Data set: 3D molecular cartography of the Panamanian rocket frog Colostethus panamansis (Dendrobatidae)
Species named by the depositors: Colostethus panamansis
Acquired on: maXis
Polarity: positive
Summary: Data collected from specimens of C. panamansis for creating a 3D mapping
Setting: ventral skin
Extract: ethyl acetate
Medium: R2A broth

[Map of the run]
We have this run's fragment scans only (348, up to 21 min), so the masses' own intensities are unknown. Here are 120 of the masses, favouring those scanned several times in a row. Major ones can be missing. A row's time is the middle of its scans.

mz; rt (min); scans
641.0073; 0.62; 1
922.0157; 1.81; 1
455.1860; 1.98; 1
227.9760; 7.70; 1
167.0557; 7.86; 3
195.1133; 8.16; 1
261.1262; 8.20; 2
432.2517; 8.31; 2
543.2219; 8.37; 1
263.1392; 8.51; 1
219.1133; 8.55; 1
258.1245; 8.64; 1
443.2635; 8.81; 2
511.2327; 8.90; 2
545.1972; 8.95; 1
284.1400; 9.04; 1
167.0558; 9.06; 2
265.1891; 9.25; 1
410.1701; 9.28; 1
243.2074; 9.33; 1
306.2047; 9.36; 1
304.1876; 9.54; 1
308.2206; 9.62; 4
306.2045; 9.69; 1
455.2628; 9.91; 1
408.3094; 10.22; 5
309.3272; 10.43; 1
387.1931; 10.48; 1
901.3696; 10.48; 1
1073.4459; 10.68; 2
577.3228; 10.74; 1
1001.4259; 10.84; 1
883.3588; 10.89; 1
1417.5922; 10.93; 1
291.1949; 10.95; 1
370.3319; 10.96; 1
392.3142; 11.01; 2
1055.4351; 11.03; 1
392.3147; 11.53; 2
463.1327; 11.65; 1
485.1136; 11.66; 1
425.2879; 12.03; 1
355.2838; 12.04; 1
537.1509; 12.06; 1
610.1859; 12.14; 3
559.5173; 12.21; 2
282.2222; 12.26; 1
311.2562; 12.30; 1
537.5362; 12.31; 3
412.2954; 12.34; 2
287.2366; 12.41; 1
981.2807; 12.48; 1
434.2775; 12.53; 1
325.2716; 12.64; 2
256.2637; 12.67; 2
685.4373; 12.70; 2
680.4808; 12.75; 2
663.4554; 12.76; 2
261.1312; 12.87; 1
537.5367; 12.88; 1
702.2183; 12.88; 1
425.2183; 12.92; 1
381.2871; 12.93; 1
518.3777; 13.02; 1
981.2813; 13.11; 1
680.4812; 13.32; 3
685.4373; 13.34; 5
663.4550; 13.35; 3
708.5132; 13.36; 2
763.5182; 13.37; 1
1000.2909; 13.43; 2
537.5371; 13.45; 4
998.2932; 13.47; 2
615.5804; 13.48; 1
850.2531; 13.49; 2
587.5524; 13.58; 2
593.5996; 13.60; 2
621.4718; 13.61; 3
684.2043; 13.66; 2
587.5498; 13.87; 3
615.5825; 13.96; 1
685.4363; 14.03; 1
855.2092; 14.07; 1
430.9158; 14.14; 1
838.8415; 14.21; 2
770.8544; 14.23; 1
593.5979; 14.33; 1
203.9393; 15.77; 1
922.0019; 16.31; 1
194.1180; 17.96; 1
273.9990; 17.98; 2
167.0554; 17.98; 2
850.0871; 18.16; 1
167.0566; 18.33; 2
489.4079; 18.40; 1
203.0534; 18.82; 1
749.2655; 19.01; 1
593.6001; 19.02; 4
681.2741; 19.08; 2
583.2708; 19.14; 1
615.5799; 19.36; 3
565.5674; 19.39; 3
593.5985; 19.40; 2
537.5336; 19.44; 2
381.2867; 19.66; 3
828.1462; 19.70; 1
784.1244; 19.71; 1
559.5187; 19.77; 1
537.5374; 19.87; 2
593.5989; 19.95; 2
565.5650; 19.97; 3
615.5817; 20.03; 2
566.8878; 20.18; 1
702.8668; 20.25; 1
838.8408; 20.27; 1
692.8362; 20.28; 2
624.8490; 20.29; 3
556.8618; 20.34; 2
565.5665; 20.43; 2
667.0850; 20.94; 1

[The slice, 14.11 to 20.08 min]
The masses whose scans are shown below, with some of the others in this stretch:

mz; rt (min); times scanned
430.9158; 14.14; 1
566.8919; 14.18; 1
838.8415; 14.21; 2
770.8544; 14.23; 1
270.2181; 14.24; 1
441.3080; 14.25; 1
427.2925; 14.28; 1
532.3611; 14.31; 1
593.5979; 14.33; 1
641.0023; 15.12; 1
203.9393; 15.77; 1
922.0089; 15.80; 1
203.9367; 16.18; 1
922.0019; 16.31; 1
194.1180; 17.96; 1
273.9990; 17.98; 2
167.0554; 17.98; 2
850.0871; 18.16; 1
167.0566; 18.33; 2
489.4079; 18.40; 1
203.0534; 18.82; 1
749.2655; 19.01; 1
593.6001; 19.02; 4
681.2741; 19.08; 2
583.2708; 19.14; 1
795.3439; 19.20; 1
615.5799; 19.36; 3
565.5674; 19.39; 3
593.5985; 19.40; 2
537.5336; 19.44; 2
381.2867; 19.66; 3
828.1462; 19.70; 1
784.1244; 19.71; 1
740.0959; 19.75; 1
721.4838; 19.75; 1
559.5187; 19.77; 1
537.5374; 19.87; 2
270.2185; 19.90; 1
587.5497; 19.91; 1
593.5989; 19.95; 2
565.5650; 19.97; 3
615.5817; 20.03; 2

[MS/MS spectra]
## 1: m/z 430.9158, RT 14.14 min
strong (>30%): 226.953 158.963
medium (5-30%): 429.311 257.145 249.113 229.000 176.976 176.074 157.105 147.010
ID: Reads as salt cluster ion. Confidence 0.80.

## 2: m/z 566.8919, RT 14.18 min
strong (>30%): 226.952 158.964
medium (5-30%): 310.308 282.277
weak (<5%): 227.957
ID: Reads as salt cluster ion. Confidence 0.80.

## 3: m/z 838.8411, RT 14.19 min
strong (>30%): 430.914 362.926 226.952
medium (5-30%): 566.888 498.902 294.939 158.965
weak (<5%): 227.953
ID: Reads as salt cluster ion. Confidence 0.89.

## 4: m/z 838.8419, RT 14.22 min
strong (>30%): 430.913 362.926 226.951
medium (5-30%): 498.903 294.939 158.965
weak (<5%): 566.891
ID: Reads as salt cluster ion. Confidence 0.89.

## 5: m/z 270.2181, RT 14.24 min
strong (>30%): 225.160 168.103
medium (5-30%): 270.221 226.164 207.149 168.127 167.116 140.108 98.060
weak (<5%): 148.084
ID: Ion C14H28N3O2+, likely [M+H]+ of C14H27N3O2; structure open. Confidence 0.87.
Annotated peaks: 98.060 C5H8NO+ | 140.108 C8H14NO+ | 167.116 C9H15N2O+ | 168.103 C9H14NO2+ | 207.149 C12H19N2O+ | 225.160 C12H21N2O2+ loss of C2H7N | 270.221 C14H28N3O2+ (precursor)

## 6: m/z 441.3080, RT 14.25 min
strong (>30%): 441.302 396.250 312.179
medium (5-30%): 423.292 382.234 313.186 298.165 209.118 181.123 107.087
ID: Precursor loses C2H7N to 396.250, C3H9N to 382.234. Fragments with one fitting formula: 107.087 C8H11+. Formula candidates: C22H41N4O5+ 0.10. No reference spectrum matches.

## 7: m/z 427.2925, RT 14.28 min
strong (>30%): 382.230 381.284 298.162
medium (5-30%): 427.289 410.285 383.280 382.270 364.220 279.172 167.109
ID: Precursor loses CH3NO to 382.270, CH2O2 to 381.284. Formula candidates: C21H39N4O5+ 0.18. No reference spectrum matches.

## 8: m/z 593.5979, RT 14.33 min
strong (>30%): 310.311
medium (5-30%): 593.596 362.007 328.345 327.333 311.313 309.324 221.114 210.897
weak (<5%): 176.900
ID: Best ion formula, uncertain: C38H77N2O2+. Confidence 0.65. Likely class: Fatty Acyls.
Annotated peaks: 309.324 C20H41N2+ | 310.311 C20H40NO+ | 327.333 C20H43N2O+ | 593.596 C38H77N2O2+ (precursor)
Chance of each structure for C38H76N2O2 [M+H]+: CCCCCCCCCCCCCCCCCC(=O)NCCNC(=O)CCCCCCCCCCCCCCCCC (43%) | CC(C)CCCCCCCCCCCCCCC(=O)NCCNC(=O)CCCCCCCCCCCCCCC(C)C (4%) | none of these (53%)

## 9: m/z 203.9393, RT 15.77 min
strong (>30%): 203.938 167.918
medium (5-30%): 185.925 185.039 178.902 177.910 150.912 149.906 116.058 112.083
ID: Reads as inorganic or metal-containing ion. A better scan would help confirm this. Confidence 0.78.

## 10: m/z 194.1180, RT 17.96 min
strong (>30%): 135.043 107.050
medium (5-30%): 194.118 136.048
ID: The ion is C11H16NO2+. Confidence 1.00.
Annotated peaks: 107.050 C7H7O+ loss of C4H9NO | 135.043 C8H7O2+ loss of C3H9N | 194.118 C11H16NO2+ (precursor)
Chance of each structure: (4-carboxyphenyl)methyl-trimethylazanium, C[N+](C)(C)Cc1ccc(C(=O)O)cc1 as [M]+ (14%) | 2-phenyl-2-(trimethylazaniumyl)acetate, C[N+](C)(C)C(C(=O)[O-])c1ccccc1 as [M+H]+ (3%) | C[N+](C)(C)CC(=O)c1ccc(O)cc1 as [M]+ (in silico) (3%) | none of these (80%)

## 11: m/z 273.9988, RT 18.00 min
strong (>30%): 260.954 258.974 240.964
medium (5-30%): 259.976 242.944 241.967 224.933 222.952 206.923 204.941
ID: Reads as inorganic or metal-containing ion. Confidence 0.80.

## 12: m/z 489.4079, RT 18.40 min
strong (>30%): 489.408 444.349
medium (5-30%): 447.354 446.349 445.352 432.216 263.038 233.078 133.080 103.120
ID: Precursor loses C2H7N to 444.349. Formula: undetermined. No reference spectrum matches.

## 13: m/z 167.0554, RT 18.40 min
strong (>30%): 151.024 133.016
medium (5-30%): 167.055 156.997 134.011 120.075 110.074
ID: Ion C5H11O6+, likely [M+H]+ of C5H10O6; structure open. A better scan would help confirm this. Confidence 0.75.
Annotated peaks: 151.024 C4H7O6+ loss of CH4 | 167.055 C5H11O6+ (precursor)

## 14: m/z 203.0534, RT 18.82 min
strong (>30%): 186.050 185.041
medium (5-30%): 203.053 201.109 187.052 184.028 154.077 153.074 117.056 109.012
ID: Likely Diphenylsulfoxide, [O-][S+](c1ccccc1)c1ccccc1 (C12H10OS, [M+H]+). Confidence 0.71. Likely class: Benzene and substituted derivatives. A better scan would help confirm this.
Annotated peaks: 109.012 C6H5S+ loss of C6H6O | 185.041 C12H9S+ loss of H2O | 203.053 C12H11OS+ (precursor)
Chance of each structure for C12H10OS [M+H]+: Diphenylsulfoxide, [O-][S+](c1ccccc1)c1ccccc1 (71%) | none of these (29%)

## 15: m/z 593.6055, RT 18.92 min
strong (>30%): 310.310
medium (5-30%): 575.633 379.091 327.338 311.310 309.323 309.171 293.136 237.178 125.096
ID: Formula candidates: C38H77N2O2+ 0.12. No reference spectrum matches.

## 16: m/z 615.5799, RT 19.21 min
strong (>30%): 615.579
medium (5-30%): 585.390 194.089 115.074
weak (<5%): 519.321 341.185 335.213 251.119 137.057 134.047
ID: Best ion formula, uncertain: C38H76N2NaO2+. This ion alone may not settle the call.

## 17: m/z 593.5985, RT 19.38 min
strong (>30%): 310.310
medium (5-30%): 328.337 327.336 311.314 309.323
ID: Ion C38H77N2O2+, likely [M+H]+ of C38H76N2O2; structure open. Confidence 0.97. Likely class: Fatty Acyls.
Annotated peaks: 309.323 C20H41N2+ | 310.310 C20H40NO+ | 327.336 C20H43N2O+
Chance of each structure for C38H76N2O2 [M+H]+: CCCCCCCCCCCCCCCCCC(=O)NCCNC(=O)CCCCCCCCCCCCCCCCC (61%) | none of these (39%)

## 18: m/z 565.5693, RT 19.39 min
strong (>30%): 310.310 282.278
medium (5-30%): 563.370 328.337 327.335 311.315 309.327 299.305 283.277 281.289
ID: Tentatively N-[2-(hexadecanoylamino)ethyl]octadecanamide, CCCCCCCCCCCCCCCCCC(=O)NCCNC(=O)CCCCCCCCCCCCCCC or a related isomer (C36H72N2O2, [M+H]+). Confidence 0.52.
Annotated peaks: 282.278 C18H36NO+ | 283.277 C17H35N2O+ | 299.305 C18H39N2O+ | 309.327 C20H41N2+ | 310.310 C20H40NO+ | 327.335 C20H43N2O+
Chance of each structure for C36H72N2O2 [M+H]+: N-[2-(hexadecanoylamino)ethyl]octadecanamide, CCCCCCCCCCCCCCCCCC(=O)NCCNC(=O)CCCCCCCCCCCCCCC (41%) | none of these (59%)

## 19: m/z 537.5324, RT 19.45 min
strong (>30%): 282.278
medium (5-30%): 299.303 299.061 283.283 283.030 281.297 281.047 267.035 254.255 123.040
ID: Best ion formula, uncertain: C34H69N2O2+. A better scan would help confirm this. Confidence 0.68.
Annotated peaks: 281.297 C18H37N2+ | 282.278 C18H36NO+ | 299.303 C18H39N2O+
Chance of each structure for C34H68N2O2 [M+H]+: N-[2-(hexadecanoylamino)ethyl]hexadecanamide, CCCCCCCCCCCCCCCC(=O)NCCNC(=O)CCCCCCCCCCCCCCC (25%) | none of these (75%)

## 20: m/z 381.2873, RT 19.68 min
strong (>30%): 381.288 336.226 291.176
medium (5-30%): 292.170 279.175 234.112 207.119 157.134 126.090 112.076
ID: Best ion formula, uncertain: C20H37N4O3+. A better scan would help confirm this.

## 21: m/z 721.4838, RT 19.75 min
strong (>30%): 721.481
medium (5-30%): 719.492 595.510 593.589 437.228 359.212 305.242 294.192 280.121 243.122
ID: Best ion formula, uncertain: C39H71NaO8P+. This ion alone may not settle the call.

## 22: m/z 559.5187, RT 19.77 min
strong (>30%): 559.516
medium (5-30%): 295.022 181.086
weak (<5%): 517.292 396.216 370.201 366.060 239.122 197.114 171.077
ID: Best ion formula, uncertain: C34H68N2NaO2+. This ion alone may not settle the call.

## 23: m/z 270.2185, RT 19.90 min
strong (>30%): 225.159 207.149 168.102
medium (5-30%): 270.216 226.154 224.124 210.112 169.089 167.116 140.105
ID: Best ion formula, uncertain: C14H28N3O2+. Confidence 0.51.
Annotated peaks: 167.116 C9H15N2O+ | 168.102 C9H14NO2+ | 207.149 C12H19N2O+ | 225.159 C12H21N2O2+ loss of C2H7N | 226.154 C11H20N3O2+ loss of C3H8 | 270.216 C14H28N3O2+ (precursor)

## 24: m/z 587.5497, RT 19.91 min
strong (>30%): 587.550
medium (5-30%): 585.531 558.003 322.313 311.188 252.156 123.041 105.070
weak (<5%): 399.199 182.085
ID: The ion is C36H72N2NaO2+. This ion alone may not settle the call.

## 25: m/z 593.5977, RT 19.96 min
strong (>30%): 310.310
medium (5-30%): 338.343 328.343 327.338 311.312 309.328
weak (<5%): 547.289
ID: Ion C38H77N2O2+, likely [M+H]+ of C38H76N2O2; structure open. Confidence 0.95. Likely class: Fatty Acyls.
Annotated peaks: 309.328 C20H41N2+ | 310.310 C20H40NO+ | 327.338 C20H43N2O+ | 338.343 C22H44NO+
Chance of each structure for C38H76N2O2 [M+H]+: CCCCCCCCCCCCCCCCCC(=O)NCCNC(=O)CCCCCCCCCCCCCCCCC (60%) | none of these (40%)

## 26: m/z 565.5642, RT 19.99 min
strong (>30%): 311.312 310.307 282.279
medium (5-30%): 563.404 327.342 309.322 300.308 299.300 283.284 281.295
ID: Tentatively N-[2-(hexadecanoylamino)ethyl]octadecanamide, CCCCCCCCCCCCCCCCCC(=O)NCCNC(=O)CCCCCCCCCCCCCCC or a related isomer (C36H72N2O2, [M+H]+). A better scan would help confirm this. Confidence 0.69.
Annotated peaks: 281.295 C18H37N2+ | 282.279 C18H36NO+ | 310.307 C20H40NO+

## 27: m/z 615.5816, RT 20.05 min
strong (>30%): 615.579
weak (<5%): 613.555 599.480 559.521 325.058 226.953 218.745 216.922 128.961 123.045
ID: Elutes with scan 25, and the two masses fit one molecule, C38H76N2O2, as [M+H]+ there and [M+Na]+ here. So this ion is probably C38H76N2NaO2+.

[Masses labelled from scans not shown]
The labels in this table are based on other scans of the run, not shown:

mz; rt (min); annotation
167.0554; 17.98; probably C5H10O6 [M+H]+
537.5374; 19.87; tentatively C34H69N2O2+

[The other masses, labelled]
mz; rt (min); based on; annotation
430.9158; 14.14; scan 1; probably a salt cluster ion
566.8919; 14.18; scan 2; probably a salt cluster ion
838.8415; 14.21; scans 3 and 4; probably a salt cluster ion
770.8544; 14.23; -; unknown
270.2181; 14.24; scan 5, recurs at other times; probably C14H27N3O2 [M+H]+ (perhaps background, or a peak's tail)
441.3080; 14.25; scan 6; unknown
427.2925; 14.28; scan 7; unknown
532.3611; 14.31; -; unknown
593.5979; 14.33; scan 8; tentatively C38H77N2O2+
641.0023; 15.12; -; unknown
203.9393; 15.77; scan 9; probably an inorganic or metal-containing ion
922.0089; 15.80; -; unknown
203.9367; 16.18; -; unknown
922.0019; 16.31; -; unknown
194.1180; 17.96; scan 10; C11H16NO2+
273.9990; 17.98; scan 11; probably an inorganic or metal-containing ion
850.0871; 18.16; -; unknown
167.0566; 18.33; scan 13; probably C5H10O6 [M+H]+
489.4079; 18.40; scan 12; unknown
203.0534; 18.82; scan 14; likely Diphenylsulfoxide, C12H10OS [M+H]+, usually a lab contaminant
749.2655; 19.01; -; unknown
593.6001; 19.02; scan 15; unknown
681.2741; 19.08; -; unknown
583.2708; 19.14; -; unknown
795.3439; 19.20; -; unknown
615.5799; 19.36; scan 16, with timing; probably [M+Na]+ of the molecule that gives 593.5985 (C38H76N2O2)
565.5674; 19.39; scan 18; tentatively N-[2-(hexadecanoylamino)ethyl]octadecanamide or an isomer, C36H72N2O2 [M+H]+, usually a lab contaminant
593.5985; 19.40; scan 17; probably C38H76N2O2 [M+H]+
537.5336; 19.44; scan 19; tentatively C34H69N2O2+
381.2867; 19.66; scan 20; tentatively C20H37N4O3+
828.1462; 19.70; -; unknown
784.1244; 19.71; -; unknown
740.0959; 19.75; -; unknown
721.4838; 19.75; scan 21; tentatively C39H71NaO8P+
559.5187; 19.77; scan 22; tentatively C34H68N2NaO2+
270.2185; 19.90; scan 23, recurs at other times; tentatively C14H28N3O2+ (perhaps background, or a peak's tail)
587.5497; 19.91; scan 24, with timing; probably [M+Na]+ of the molecule that gives 565.5650 (tentatively N-[2-(hexadecanoylamino)ethyl]octadecanamide or an isomer), usually a lab contaminant
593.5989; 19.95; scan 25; probably C38H76N2O2 [M+H]+
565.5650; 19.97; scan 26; tentatively N-[2-(hexadecanoylamino)ethyl]octadecanamide or an isomer, C36H72N2O2 [M+H]+, usually a lab contaminant
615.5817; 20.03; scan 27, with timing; probably [M+Na]+ of the molecule that gives 593.5989 (C38H76N2O2)

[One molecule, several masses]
- At 19.40 min, 2 masses probably come from one molecule, C38H76N2O2: 593.5985 [M+H]+ and 615.5799 [M+Na]+.
- At 19.95 min, 2 masses probably come from one molecule, C38H76N2O2: 593.5989 [M+H]+ and 615.5817 [M+Na]+.
- At 19.97 min, 2 masses probably come from one molecule, tentatively N-[2-(hexadecanoylamino)ethyl]octadecanamide or an isomer (C36H72N2O2), usually a lab contaminant: 565.5650 [M+H]+ and 587.5497 [M+Na]+.